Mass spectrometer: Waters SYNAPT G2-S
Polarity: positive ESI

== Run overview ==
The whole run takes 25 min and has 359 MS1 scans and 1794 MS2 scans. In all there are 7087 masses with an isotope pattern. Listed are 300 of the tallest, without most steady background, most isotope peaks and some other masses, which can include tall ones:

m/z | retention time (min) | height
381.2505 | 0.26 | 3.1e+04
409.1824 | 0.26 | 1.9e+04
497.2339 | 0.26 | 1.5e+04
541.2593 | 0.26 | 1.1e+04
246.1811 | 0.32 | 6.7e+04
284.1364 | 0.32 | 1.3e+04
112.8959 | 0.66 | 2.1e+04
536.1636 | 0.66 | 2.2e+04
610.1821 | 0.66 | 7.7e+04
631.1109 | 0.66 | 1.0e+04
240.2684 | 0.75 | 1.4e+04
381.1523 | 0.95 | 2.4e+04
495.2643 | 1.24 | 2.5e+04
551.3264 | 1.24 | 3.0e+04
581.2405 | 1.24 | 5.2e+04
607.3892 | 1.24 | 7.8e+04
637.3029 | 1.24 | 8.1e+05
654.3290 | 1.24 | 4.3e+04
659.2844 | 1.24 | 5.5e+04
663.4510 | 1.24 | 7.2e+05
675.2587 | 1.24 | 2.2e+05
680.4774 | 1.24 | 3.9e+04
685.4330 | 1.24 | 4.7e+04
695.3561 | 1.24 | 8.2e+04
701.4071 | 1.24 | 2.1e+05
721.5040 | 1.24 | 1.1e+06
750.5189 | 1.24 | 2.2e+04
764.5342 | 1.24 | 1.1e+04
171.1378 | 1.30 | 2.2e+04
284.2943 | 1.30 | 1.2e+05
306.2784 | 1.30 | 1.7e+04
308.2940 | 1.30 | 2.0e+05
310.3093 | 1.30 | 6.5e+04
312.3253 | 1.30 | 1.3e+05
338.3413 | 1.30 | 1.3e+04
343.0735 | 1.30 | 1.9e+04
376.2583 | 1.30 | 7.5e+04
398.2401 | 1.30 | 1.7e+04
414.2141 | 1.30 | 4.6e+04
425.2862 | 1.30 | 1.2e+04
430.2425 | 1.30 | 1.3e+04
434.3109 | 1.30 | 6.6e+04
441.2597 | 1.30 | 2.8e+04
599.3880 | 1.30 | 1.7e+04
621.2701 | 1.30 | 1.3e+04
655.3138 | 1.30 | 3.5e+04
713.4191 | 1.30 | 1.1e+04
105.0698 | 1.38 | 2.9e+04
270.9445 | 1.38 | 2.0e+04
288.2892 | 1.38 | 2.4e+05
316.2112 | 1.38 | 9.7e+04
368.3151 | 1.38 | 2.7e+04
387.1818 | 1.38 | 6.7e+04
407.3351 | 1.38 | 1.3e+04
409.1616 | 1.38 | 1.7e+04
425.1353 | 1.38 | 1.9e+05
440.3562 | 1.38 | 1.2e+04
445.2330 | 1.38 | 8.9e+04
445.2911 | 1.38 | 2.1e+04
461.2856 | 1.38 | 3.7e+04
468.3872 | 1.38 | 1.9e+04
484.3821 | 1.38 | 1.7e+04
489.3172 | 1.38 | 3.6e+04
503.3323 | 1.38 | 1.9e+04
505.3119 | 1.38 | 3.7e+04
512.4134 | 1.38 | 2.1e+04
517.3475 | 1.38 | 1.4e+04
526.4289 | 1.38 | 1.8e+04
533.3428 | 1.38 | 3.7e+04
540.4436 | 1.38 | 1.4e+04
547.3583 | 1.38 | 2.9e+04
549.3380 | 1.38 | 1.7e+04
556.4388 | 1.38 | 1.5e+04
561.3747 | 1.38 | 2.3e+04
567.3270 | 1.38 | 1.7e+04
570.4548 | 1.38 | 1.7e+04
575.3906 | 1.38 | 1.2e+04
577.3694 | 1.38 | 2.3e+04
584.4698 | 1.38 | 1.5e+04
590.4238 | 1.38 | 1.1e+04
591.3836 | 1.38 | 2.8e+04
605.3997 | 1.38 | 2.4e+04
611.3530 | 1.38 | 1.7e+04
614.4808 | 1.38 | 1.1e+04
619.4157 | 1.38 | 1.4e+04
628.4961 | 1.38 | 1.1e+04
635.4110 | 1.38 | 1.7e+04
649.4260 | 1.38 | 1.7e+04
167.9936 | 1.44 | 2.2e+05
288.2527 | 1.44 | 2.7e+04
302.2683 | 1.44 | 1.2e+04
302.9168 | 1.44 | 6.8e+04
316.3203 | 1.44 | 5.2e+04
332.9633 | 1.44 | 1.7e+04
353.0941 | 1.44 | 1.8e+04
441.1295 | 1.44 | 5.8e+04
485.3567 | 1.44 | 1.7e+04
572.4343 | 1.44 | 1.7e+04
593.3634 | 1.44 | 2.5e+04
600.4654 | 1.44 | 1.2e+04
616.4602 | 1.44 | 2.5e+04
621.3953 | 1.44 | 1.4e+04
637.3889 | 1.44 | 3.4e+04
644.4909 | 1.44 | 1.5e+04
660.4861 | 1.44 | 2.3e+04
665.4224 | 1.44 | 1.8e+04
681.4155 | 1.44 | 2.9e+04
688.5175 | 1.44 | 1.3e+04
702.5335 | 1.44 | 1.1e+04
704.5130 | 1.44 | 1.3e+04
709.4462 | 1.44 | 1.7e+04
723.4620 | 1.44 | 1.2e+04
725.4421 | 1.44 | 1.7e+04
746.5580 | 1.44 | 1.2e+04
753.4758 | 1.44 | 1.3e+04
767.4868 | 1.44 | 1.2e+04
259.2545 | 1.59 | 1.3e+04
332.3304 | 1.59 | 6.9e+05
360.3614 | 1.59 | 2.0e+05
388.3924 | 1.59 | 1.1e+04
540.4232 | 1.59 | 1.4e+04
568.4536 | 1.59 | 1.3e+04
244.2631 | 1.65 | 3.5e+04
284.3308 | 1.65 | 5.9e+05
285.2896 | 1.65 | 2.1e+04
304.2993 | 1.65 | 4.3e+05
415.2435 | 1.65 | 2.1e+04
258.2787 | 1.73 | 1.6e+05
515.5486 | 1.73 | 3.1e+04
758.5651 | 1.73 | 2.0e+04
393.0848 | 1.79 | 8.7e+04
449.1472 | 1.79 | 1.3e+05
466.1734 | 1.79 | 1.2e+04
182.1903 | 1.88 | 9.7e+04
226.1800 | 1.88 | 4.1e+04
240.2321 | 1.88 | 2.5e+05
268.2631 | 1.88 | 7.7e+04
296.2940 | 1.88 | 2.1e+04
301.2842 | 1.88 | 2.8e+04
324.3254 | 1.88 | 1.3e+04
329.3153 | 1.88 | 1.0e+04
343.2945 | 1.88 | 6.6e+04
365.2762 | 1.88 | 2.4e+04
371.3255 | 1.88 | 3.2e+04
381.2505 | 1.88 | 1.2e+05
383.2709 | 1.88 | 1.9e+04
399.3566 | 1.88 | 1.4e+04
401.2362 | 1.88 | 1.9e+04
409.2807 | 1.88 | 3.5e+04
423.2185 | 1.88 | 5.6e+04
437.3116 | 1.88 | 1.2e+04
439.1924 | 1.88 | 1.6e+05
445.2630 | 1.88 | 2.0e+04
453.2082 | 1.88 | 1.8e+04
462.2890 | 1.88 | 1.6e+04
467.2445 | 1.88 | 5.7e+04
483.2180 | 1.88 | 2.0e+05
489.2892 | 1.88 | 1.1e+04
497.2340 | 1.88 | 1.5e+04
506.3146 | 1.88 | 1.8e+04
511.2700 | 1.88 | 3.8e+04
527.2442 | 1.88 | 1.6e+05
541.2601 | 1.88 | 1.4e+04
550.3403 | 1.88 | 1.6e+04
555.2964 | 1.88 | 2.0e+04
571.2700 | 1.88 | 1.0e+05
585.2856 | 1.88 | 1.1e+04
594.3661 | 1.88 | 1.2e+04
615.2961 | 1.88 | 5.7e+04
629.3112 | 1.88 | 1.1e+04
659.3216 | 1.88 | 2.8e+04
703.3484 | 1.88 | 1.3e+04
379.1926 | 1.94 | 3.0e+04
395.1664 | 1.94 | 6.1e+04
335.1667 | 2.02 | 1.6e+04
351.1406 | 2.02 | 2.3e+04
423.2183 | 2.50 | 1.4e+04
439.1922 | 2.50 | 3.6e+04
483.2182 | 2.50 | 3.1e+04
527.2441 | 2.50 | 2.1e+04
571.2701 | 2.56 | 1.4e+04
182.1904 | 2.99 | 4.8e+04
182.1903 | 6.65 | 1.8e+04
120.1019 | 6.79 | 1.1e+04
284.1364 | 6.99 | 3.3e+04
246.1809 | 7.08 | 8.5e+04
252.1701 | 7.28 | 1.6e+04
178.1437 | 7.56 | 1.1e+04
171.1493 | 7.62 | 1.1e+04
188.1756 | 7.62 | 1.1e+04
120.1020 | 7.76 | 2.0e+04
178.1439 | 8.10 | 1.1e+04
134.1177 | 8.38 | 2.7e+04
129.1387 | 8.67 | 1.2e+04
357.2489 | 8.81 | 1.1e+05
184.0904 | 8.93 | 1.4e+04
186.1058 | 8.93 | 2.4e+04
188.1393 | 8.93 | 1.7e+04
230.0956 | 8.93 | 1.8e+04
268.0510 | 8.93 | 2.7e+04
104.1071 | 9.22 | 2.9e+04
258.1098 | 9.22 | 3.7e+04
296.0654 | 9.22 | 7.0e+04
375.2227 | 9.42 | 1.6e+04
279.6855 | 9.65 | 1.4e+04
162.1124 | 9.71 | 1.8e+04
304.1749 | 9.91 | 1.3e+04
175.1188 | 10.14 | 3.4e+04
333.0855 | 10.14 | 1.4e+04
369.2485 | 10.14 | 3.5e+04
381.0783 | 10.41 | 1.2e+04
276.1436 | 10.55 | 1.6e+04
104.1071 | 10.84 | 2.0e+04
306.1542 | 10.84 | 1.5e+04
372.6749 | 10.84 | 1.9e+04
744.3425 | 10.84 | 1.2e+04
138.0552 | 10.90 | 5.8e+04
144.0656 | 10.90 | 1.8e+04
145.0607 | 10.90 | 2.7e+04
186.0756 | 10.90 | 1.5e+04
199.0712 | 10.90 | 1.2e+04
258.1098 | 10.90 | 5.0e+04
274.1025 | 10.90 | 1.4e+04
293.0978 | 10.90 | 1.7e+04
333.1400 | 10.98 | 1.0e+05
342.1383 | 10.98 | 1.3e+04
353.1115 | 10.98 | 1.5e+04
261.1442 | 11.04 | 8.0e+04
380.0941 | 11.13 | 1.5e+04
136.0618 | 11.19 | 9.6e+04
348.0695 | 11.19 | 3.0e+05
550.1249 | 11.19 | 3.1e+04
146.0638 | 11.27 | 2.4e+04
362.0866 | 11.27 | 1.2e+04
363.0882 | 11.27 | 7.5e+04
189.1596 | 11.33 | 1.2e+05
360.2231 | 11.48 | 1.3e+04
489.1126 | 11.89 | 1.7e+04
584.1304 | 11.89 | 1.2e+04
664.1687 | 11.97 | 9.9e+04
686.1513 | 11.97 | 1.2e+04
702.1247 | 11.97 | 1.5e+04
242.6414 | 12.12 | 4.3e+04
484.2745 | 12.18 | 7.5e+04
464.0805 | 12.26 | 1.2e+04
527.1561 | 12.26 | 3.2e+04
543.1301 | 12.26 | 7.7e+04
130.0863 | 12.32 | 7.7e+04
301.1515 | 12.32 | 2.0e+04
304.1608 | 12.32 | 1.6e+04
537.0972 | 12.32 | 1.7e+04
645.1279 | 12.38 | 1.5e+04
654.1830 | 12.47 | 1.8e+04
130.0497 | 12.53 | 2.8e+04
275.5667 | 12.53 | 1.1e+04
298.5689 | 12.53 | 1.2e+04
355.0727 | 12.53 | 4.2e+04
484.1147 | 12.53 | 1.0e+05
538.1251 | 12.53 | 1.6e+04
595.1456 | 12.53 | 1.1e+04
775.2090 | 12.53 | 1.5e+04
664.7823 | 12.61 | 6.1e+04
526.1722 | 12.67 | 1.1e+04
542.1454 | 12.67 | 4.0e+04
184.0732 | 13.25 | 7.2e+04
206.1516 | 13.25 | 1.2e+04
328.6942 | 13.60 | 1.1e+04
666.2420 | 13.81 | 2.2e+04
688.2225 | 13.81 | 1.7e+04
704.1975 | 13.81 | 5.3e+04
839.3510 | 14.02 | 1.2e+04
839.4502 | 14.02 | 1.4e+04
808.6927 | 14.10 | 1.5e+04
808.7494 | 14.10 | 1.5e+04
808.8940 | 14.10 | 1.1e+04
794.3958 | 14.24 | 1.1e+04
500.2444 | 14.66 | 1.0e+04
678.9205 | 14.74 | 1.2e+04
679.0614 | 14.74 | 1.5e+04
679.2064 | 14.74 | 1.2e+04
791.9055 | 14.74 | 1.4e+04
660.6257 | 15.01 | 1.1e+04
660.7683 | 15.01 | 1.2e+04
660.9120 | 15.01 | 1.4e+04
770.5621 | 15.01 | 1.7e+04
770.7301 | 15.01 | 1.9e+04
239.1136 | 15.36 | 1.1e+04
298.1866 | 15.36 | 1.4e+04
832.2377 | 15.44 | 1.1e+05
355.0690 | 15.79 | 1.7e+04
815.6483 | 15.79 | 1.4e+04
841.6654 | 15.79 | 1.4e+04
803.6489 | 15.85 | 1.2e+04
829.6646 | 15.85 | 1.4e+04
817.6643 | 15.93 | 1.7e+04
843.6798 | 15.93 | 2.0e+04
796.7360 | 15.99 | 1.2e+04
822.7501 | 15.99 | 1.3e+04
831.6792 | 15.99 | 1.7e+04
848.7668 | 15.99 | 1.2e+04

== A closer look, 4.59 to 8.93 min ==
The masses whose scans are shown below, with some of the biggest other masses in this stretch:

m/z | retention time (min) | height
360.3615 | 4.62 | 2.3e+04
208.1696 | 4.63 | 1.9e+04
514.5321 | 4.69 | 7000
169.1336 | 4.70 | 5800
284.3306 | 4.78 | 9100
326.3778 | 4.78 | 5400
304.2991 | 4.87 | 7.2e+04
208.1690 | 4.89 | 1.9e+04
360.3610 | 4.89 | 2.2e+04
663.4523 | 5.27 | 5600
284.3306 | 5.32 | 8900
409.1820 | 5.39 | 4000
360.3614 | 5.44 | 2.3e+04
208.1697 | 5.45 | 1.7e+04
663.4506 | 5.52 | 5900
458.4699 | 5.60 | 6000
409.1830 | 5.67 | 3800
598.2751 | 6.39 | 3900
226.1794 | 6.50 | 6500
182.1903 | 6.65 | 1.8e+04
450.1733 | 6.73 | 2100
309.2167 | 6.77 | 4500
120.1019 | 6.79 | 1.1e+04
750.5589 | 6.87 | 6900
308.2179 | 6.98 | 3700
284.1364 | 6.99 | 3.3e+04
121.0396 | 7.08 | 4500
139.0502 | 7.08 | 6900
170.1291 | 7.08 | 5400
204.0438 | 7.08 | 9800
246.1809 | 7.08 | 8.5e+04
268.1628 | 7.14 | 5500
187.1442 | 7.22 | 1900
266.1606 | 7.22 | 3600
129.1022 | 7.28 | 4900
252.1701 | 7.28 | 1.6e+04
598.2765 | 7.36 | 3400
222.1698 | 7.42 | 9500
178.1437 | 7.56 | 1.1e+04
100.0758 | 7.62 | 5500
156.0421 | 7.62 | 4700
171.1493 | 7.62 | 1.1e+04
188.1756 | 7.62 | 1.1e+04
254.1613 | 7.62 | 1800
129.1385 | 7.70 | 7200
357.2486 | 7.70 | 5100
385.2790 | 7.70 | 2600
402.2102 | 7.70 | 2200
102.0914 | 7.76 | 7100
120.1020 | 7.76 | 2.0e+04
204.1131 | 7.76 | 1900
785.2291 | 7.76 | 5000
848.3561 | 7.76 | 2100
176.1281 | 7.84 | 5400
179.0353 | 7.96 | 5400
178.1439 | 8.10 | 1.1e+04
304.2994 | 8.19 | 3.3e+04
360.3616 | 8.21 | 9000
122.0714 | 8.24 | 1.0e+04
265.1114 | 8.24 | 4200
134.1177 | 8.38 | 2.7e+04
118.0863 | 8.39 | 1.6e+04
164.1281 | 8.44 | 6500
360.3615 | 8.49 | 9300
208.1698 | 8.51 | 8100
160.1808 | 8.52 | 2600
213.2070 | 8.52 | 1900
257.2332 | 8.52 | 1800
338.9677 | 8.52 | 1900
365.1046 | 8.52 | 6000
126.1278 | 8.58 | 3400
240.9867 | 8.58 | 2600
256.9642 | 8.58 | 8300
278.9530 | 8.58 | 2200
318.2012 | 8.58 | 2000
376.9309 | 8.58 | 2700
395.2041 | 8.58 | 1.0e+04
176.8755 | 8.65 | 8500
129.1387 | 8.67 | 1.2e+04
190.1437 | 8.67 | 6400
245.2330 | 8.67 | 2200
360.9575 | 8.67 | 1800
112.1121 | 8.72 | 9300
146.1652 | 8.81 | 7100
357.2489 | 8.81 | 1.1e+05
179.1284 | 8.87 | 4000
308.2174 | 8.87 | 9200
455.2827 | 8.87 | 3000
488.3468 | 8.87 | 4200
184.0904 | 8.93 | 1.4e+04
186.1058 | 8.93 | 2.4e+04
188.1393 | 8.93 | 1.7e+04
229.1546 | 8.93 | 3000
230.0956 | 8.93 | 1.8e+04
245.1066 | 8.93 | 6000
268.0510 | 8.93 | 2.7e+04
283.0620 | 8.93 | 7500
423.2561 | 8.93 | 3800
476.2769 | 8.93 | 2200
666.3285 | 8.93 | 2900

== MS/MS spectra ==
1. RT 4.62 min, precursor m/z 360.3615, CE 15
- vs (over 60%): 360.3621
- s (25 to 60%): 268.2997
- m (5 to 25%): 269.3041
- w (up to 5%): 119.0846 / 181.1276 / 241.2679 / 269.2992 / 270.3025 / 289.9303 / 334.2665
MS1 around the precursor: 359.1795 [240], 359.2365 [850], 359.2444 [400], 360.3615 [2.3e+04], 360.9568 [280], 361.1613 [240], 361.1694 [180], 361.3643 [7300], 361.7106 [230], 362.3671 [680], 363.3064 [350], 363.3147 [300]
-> [M]+ of C25H46N; a weak lead is Cetalkonium, CCCCCCCCCCCCCCCC[N+](C)(C)Cc1ccccc1 or something close to it.
Peaks: m/z 119.0846 C9H11+; m/z 268.2997 C18H38N+; m/z 360.3621 precursor

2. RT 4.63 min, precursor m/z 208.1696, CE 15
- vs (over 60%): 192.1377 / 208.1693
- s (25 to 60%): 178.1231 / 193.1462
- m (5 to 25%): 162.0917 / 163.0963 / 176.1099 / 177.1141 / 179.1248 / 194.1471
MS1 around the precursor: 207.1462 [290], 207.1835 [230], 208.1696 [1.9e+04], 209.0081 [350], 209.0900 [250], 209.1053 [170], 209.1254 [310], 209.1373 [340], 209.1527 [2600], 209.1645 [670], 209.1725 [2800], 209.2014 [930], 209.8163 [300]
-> Tentative composition C13H22NO+.
Structure candidates for C13H21NO [M+H]+, most likely first: 13% CC(C)(C)c1ccc(O)c(C(C)(C)C)n1 (in silico); 87% something else
Peaks: m/z 178.1231 C11H16NO+; m/z 192.1377 C12H18NO+; m/z 193.1462 C12H19NO+•; m/z 208.1693 precursor

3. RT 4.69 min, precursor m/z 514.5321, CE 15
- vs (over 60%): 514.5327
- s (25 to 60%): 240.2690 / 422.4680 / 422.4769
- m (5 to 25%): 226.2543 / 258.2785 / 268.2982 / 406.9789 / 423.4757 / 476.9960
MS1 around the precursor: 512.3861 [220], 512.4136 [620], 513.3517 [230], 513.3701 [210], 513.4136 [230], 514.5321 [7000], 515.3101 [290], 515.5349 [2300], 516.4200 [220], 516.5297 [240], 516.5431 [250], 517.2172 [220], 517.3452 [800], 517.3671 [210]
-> Tentative composition C36H68N+.

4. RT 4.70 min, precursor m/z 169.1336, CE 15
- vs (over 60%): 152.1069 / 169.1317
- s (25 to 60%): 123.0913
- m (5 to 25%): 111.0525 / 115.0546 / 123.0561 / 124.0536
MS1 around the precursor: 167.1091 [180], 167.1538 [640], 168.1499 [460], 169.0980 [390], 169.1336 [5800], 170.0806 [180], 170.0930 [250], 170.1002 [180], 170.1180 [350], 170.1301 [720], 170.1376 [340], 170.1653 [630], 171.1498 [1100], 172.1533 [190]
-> Neutral losses: NH3 to 152.1069, C2H6O to 123.0913. Ranked ion formulas (unconfirmed): C9H17N2O+ 0.87. Assuming C9H17N2O+: assigned ions: 152.1069 C9H14NO+, 123.0913 C7H11N2+.

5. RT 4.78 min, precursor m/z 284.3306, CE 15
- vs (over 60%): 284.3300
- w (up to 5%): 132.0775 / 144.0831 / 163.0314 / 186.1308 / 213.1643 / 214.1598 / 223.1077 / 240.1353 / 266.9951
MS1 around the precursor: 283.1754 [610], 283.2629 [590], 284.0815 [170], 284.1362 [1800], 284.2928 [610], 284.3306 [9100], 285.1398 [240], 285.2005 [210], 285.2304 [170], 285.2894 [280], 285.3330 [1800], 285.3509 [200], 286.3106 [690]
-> No annotation.

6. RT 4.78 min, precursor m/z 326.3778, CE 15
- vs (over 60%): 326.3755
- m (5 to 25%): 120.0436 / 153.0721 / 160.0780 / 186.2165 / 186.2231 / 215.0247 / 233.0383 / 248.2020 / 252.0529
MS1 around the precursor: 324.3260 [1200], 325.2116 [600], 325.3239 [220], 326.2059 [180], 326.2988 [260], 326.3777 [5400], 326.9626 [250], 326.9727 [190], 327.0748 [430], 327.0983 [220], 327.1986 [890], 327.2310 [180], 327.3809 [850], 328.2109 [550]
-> Unknown.

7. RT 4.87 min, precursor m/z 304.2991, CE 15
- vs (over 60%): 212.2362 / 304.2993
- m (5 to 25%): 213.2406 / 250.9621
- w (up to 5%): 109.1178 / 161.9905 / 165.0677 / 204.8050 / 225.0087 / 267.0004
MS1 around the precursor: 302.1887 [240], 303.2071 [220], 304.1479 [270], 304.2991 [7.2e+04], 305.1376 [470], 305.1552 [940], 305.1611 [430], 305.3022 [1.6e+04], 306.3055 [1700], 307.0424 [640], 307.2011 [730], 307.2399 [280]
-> [M]+ of C21H38N; a weak lead is Benzododecinium, CCCCCCCCCCCC[N+](C)(C)Cc1ccccc1 or something close to it. Likely class: Benzene and substituted derivatives.
Peaks: m/z 212.2362 C14H30N+; m/z 304.2993 precursor

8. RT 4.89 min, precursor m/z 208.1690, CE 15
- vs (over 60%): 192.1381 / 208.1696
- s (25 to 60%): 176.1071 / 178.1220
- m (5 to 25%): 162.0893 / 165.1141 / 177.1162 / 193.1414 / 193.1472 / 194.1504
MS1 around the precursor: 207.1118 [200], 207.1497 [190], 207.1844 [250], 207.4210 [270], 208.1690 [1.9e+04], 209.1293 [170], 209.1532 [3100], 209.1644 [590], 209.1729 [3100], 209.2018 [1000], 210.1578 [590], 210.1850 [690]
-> Likely formula C13H21NO ([M+H]+, ion C13H22NO+). This scan alone may not settle the call.
Peaks: m/z 178.1220 C11H16NO+; m/z 192.1381 C12H18NO+; m/z 193.1472 C12H19NO+•; m/z 208.1696 precursor

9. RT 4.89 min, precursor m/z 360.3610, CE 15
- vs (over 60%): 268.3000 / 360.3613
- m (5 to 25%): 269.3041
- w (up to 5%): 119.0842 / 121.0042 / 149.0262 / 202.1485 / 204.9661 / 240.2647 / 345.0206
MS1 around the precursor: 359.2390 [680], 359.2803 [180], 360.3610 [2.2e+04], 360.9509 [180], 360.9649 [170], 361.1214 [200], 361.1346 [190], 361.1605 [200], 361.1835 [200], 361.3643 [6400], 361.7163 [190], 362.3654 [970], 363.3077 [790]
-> [M]+ of C25H46N; a weak lead is Cetalkonium, CCCCCCCCCCCCCCCC[N+](C)(C)Cc1ccccc1 or something close to it. Likely class: Benzene and substituted derivatives.
Peaks: m/z 268.3000 C18H38N+; m/z 360.3613 precursor

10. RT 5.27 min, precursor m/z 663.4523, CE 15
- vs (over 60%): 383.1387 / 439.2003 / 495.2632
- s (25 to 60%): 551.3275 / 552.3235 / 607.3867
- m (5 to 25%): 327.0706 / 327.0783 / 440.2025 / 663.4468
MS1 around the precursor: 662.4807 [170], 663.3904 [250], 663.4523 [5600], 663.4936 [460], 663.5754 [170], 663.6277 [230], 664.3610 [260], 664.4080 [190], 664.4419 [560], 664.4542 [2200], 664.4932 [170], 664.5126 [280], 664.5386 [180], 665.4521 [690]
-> Likely Tris(2,4-di-tert-butylphenyl)phosphate, CC(C)(C)c1ccc(OP(=O)(Oc2ccc(C(C)(C)C)cc2C(C)(C)C)Oc2ccc(C(C)(C)C)cc2C(C)(C)C)c(C(C)(C)C)c1 or a close isomer (C42H63O4P, [M+H]+).
Structure candidates for C42H63O4P [M+H]+, most likely first: 40% Tris(2,4-di-tert-butylphenyl)phosphate, CC(C)(C)c1ccc(OP(=O)(Oc2ccc(C(C)(C)C)cc2C(C)(C)C)Oc2ccc(C(C)(C)C)cc2C(C)(C)C)c(C(C)(C)C)c1; 60% something else
Peaks: m/z 327.0783 C18H16O4P+; m/z 383.1387 C22H24O4P+; m/z 495.2632 C30H40O4P+; m/z 551.3275 C34H48O4P+

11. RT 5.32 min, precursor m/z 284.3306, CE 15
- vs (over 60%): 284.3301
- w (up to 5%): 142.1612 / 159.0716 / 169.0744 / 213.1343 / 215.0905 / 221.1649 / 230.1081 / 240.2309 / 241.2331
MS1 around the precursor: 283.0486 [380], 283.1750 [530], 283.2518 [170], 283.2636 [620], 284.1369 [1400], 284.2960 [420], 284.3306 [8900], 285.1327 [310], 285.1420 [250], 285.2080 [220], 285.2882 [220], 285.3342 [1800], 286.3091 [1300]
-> Unknown.

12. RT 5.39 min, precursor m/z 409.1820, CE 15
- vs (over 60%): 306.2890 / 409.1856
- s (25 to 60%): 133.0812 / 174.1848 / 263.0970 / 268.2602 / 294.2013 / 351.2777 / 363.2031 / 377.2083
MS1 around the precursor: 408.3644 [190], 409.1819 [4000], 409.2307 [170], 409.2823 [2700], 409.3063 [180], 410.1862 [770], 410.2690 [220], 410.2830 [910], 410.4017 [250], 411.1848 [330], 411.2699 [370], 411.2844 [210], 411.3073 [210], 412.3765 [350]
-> By mass alone: 174.1848 C10H24NO+. The spectrum may be mixed.

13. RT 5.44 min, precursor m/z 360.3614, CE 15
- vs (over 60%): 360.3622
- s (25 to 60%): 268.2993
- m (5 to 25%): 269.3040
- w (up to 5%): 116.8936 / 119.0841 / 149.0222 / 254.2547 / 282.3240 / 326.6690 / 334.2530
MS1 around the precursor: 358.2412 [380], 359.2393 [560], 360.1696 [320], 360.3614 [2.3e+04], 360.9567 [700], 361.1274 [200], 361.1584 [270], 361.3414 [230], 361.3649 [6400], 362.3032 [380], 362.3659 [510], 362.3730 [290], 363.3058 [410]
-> [M]+ of C25H46N; a weak lead is Cetalkonium, CCCCCCCCCCCCCCCC[N+](C)(C)Cc1ccccc1 or something close to it.
Peaks: m/z 268.2993 C18H38N+; m/z 360.3622 precursor

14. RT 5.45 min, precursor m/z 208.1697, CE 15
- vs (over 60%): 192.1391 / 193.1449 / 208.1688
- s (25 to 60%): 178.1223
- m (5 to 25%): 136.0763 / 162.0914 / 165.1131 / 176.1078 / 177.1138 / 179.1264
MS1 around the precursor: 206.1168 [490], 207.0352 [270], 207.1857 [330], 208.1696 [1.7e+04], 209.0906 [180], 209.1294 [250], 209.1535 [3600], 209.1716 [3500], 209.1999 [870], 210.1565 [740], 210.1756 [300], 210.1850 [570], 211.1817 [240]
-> Tentative composition C13H22NO+. This scan alone may not settle the call.

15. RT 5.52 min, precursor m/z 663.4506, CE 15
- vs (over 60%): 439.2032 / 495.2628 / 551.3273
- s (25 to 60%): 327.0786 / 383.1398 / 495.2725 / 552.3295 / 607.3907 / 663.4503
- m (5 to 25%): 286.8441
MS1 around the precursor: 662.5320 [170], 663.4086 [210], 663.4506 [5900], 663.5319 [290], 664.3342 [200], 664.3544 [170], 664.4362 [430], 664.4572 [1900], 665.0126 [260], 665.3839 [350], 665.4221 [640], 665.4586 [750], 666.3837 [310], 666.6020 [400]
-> Ion formula C42H64O4P+; adduct and structure open.

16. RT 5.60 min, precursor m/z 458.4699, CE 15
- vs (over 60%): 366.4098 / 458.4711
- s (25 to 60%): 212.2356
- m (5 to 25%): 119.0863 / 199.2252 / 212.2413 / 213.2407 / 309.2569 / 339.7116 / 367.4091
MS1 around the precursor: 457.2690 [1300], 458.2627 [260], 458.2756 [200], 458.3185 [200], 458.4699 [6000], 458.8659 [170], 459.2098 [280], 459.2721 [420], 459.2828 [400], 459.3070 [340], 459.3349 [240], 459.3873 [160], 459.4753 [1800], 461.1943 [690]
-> [M]+ of C32H60N; a weak lead is benzyl-didodecyl-methylazanium, CCCCCCCCCCCC[N+](C)(CCCCCCCCCCCC)Cc1ccccc1 or something close to it.
Peaks: m/z 119.0863 C9H11+; m/z 366.4098 C25H52N+; m/z 458.4711 precursor

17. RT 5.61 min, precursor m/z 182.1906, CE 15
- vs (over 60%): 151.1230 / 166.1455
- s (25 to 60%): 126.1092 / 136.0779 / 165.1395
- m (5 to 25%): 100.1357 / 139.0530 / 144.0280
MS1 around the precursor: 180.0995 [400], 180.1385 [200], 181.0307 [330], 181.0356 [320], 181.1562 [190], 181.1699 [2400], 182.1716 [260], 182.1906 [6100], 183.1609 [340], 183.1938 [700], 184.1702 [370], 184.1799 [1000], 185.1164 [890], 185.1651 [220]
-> Tentative composition C12H24N+. This scan alone may not settle the call. Some main peaks are unassigned, so the spectrum may be mixed.

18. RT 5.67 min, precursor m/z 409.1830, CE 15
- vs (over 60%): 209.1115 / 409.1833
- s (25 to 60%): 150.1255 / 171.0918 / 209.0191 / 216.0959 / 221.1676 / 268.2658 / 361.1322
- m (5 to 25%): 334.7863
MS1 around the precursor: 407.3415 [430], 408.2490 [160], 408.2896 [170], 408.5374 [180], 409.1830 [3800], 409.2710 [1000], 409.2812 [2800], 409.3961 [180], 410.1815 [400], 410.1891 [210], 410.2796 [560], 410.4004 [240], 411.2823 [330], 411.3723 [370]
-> By mass alone: 171.0918 C11H11N2+. The spectrum may be mixed.

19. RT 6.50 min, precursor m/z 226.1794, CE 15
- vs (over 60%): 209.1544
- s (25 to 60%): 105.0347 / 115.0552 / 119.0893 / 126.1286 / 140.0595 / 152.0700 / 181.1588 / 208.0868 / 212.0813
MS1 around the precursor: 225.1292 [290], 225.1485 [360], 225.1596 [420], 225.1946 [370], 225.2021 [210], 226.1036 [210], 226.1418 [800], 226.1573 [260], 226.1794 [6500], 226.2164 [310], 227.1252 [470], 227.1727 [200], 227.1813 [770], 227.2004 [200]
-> Tentative composition C13H24NO2+. Some main peaks are unassigned, so the spectrum may be mixed.

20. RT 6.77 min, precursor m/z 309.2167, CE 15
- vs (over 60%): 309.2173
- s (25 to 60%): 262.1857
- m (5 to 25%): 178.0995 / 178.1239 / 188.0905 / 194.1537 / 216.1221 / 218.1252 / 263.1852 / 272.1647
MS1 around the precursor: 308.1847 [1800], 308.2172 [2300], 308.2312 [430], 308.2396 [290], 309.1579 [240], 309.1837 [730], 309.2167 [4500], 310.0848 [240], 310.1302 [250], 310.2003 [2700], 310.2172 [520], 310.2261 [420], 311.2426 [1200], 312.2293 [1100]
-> No confident match or formula.

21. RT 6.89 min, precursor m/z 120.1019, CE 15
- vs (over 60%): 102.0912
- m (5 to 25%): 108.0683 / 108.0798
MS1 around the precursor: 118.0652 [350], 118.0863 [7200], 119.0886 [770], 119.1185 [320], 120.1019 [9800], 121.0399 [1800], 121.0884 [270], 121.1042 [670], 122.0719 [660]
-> Ion formula C5H14NO2+; adduct and structure open.
Peaks: m/z 102.0912 C5H12NO+

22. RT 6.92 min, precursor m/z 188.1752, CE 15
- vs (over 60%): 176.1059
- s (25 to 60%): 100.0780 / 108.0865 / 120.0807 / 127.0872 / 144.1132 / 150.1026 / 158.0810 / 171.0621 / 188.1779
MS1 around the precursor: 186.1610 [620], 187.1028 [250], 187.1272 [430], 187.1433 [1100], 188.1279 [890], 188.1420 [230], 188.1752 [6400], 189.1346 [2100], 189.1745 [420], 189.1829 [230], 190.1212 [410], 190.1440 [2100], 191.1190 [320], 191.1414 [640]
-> Tentative composition C9H22N3O+. The call may need more than this one scan. Some main peaks are unassigned, so the spectrum may be mixed.

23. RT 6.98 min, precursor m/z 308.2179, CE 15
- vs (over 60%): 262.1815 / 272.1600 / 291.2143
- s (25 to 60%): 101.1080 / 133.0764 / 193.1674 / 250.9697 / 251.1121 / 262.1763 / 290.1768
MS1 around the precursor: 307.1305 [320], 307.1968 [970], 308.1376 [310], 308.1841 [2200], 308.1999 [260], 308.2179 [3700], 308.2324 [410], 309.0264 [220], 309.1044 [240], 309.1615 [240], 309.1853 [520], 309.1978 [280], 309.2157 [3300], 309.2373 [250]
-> Neutral losses: C2H6O to 262.1763. By mass alone: 101.1080 C5H13N2+. The spectrum may be mixed.

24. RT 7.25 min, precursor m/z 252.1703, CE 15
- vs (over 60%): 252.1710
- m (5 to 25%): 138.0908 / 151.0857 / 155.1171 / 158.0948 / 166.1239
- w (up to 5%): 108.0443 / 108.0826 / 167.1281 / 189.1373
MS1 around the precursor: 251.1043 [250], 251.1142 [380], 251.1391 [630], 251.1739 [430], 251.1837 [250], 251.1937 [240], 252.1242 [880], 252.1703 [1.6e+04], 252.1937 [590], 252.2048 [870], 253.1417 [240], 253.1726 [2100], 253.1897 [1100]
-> By mass alone: 166.1239 C10H16NO+.

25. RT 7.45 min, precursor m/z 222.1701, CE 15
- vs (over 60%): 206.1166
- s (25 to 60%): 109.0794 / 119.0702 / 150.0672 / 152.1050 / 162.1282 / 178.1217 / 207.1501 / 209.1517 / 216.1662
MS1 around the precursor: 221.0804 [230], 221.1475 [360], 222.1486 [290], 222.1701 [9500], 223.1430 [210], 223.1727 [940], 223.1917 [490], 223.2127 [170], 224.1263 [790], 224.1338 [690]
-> By mass alone: 119.0702 C5H11O3+.

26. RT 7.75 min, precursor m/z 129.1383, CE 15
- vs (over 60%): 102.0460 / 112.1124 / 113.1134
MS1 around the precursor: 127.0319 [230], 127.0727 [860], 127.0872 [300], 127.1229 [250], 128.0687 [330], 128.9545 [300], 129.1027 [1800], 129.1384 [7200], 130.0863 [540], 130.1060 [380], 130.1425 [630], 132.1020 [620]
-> Likely formula C7H16N2 ([M+H]+, ion C7H17N2+). Some main peaks are unassigned, so the spectrum may be mixed.

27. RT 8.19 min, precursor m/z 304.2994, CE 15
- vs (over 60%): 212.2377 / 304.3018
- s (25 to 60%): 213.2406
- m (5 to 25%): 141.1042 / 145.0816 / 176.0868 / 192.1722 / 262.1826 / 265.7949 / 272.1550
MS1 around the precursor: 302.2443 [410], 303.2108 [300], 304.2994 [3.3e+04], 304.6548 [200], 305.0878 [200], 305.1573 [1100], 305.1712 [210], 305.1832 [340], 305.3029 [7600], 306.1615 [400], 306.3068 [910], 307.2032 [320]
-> [M]+ of C21H38N; a weak lead is Benzododecinium, CCCCCCCCCCCC[N+](C)(C)Cc1ccccc1 or something close to it.
Peaks: m/z 212.2377 C14H30N+; m/z 304.3018 precursor

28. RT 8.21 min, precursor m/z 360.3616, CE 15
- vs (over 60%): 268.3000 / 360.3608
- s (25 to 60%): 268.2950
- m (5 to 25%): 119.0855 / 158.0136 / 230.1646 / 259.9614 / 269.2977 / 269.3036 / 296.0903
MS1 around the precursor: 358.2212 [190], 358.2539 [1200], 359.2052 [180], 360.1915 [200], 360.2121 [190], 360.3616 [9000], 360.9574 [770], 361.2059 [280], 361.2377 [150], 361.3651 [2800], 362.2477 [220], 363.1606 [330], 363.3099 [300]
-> Tentative composition C25H46N+.
Structure candidates for C25H46N [M]+, most likely first: 26% Cetalkonium, CCCCCCCCCCCCCCCC[N+](C)(C)Cc1ccccc1; 74% something else
Peaks: m/z 119.0855 C9H11+; m/z 268.3000 C18H38N+; m/z 360.3608 precursor

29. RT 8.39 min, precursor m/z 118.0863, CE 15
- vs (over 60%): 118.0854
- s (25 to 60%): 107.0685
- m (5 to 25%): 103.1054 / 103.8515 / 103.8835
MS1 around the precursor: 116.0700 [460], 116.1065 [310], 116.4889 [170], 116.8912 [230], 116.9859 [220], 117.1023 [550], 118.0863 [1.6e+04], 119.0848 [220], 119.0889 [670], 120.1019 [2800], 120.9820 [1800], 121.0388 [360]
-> Tentative composition C5H12NO2+. This scan alone may not settle the call. Some main peaks are unassigned, so the spectrum may be mixed.

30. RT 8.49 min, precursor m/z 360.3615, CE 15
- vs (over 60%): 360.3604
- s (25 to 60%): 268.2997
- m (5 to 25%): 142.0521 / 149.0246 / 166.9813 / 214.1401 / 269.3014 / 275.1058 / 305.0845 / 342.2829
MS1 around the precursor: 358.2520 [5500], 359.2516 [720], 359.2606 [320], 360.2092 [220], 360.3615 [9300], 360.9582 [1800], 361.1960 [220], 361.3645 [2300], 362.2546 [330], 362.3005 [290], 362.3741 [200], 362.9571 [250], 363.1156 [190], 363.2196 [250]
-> [M]+ of C25H46N; a weak lead is Cetalkonium, CCCCCCCCCCCCCCCC[N+](C)(C)Cc1ccccc1 or something close to it.

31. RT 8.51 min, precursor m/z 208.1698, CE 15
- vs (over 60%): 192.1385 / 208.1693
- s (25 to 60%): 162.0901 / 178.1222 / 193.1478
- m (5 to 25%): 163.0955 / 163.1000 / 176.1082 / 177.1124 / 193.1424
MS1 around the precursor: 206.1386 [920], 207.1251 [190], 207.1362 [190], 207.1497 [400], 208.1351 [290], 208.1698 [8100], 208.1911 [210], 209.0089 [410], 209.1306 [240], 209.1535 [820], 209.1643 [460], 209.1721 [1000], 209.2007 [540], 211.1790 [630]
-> Tentative composition C13H22NO+.
Structure candidates for C13H21NO [M+H]+, most likely first: 14% CC(C)(C)c1ccc(O)c(C(C)(C)C)n1 (in silico); 86% something else
Peaks: m/z 178.1222 C11H16NO+; m/z 192.1385 C12H18NO+; m/z 193.1478 C12H19NO+•; m/z 208.1693 precursor

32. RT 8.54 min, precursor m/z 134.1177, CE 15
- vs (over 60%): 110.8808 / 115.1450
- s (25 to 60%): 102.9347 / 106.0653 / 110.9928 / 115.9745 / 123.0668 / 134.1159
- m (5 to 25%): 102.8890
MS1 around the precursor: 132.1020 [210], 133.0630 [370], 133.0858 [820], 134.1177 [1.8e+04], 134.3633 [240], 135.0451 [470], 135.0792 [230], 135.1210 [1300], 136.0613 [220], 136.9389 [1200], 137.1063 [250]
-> Tentative composition C6H16NO2+. Some main peaks are unassigned, so the spectrum may be mixed.

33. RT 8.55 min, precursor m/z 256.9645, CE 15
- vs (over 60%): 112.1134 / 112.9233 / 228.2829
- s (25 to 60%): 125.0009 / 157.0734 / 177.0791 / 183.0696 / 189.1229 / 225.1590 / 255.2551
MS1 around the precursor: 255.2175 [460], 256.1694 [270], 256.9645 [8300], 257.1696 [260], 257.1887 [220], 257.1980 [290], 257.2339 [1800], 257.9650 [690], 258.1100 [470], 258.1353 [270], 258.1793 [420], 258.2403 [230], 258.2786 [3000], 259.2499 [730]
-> Not annotated.

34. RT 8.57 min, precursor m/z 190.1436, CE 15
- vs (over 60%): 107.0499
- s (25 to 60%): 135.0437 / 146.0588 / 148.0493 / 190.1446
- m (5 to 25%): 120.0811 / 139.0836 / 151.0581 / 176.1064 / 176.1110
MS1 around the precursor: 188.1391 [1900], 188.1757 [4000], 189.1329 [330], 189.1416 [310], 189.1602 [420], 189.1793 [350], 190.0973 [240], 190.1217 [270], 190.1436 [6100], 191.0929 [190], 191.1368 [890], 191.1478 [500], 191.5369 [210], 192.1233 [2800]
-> No annotation.

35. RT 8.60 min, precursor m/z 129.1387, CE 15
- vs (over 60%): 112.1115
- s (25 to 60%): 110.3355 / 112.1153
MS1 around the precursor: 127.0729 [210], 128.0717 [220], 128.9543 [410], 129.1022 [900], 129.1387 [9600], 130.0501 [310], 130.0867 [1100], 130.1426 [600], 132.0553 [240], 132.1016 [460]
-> Tentative composition C7H17N2+.
Peaks: m/z 112.1115 C7H14N+

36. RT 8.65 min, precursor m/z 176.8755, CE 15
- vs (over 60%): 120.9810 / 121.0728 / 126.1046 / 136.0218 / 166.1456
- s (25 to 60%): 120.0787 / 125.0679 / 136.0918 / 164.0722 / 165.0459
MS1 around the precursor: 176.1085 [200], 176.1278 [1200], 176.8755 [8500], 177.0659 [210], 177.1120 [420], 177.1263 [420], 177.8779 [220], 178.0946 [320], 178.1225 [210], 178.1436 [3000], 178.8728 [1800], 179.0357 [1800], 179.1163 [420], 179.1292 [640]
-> Not annotated.

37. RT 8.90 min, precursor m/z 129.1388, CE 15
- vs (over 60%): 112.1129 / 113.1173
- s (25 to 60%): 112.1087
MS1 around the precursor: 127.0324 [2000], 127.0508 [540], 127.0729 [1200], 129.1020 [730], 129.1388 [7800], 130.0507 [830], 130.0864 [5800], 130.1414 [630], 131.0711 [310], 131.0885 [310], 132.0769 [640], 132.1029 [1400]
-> Likely formula C7H16N2 ([M+H]+, ion C7H17N2+).

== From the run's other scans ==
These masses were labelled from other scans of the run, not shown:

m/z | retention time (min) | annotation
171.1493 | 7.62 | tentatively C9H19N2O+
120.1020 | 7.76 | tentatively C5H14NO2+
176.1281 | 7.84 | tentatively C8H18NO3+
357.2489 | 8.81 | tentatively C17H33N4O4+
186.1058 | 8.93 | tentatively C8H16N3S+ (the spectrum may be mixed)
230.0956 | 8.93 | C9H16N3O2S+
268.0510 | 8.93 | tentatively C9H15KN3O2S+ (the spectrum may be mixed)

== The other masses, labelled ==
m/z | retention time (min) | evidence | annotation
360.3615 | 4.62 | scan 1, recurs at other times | tentatively Cetalkonium or an isomer, C25H46N [M]+, usually a lab contaminant (perhaps background, or a peak's tail)
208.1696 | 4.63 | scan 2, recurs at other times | tentatively C13H22NO+ (perhaps background, or a peak's tail)
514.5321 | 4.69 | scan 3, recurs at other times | tentatively C36H68N+ (perhaps background, or a peak's tail)
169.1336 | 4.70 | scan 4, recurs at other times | no label (perhaps background, or a peak's tail)
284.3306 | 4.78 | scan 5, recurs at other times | no label (perhaps background, or a peak's tail)
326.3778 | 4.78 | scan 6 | no label
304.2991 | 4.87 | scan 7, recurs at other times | tentatively Benzododecinium or an isomer, C21H38N [M]+, usually a lab contaminant (perhaps background, or a peak's tail)
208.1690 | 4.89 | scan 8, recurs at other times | probably C13H21NO [M+H]+ (perhaps background, or a peak's tail)
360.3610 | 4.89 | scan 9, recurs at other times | tentatively Cetalkonium or an isomer, C25H46N [M]+, usually a lab contaminant (perhaps background, or a peak's tail)
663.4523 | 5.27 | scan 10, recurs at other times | likely Tris(2,4-di-tert-butylphenyl)phosphate or an isomer, C42H63O4P [M+H]+, usually a lab contaminant (perhaps background, or a peak's tail)
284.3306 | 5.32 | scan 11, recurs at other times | no label (perhaps background, or a peak's tail)
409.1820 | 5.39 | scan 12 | no label
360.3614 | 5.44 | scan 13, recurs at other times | tentatively Cetalkonium or an isomer, C25H46N [M]+, usually a lab contaminant (perhaps background, or a peak's tail)
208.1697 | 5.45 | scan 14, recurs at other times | tentatively C13H22NO+ (perhaps background, or a peak's tail)
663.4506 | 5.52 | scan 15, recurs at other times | probably C42H64O4P+ (perhaps background, or a peak's tail)
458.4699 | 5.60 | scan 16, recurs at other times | tentatively benzyl-didodecyl-methylazanium or an isomer, C32H60N [M]+, usually a lab contaminant (perhaps background, or a peak's tail)
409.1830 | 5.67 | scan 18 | no label
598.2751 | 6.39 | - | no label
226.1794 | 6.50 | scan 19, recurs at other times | tentatively C13H24NO2+ (the spectrum may be mixed) (perhaps background, or a peak's tail)
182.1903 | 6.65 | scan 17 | tentatively C12H24N+ (the spectrum may be mixed)
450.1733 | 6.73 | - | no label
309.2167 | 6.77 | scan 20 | no label
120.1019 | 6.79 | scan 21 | C5H14NO2+
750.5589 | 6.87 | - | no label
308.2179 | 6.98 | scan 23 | no label
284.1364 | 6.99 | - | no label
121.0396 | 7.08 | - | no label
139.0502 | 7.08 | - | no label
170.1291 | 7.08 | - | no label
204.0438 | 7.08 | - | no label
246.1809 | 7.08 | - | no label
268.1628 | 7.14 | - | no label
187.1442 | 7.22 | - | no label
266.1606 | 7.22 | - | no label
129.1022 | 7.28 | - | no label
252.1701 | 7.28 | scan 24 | no label
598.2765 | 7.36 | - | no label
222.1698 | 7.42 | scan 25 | no label
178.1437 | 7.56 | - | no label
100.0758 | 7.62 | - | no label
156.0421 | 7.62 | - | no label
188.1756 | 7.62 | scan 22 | tentatively C9H22N3O+ (the spectrum may be mixed)
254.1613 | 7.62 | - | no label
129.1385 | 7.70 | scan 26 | probably C7H16N2 [M+H]+ (the spectrum may be mixed)
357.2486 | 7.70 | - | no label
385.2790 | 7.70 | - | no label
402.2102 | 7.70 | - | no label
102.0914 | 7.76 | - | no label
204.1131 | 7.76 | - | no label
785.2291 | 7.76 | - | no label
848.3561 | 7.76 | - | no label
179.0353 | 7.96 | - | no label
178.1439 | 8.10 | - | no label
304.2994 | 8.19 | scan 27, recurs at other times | tentatively Benzododecinium or an isomer, C21H38N [M]+, usually a lab contaminant (perhaps background, or a peak's tail)
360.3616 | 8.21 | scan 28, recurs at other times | tentatively C25H46N+ (perhaps background, or a peak's tail)
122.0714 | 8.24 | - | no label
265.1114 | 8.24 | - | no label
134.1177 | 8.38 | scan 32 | tentatively C6H16NO2+ (the spectrum may be mixed)
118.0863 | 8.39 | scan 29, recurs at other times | tentatively C5H12NO2+ (the spectrum may be mixed) (perhaps background, or a peak's tail)
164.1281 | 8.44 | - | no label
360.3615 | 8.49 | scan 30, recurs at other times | tentatively Cetalkonium or an isomer, C25H46N [M]+, usually a lab contaminant (perhaps background, or a peak's tail)
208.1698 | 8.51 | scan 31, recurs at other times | tentatively C13H22NO+ (perhaps background, or a peak's tail)
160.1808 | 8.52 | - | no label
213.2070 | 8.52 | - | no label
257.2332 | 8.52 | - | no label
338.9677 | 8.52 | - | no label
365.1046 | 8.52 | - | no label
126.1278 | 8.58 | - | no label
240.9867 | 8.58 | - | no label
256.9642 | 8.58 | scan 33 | no label
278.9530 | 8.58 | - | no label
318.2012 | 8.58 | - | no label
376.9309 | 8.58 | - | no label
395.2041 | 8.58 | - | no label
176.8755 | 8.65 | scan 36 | no label
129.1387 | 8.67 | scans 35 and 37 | probably C7H16N2 [M+H]+
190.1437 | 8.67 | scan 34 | no label
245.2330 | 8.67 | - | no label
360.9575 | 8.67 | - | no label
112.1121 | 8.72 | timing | probably [M+H-NH3]+ of the molecule that gives 129.1387 (C7H16N2)
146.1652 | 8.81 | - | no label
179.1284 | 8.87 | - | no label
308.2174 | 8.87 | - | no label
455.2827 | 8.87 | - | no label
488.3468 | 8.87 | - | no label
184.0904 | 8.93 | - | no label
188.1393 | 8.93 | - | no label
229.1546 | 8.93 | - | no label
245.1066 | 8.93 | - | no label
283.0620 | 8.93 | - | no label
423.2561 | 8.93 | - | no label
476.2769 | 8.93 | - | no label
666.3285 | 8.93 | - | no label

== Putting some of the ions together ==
- At 8.67 min, 2 masses probably come from one molecule, C7H16N2: 129.1387 [M+H]+ and 112.1121 [M+H-NH3]+.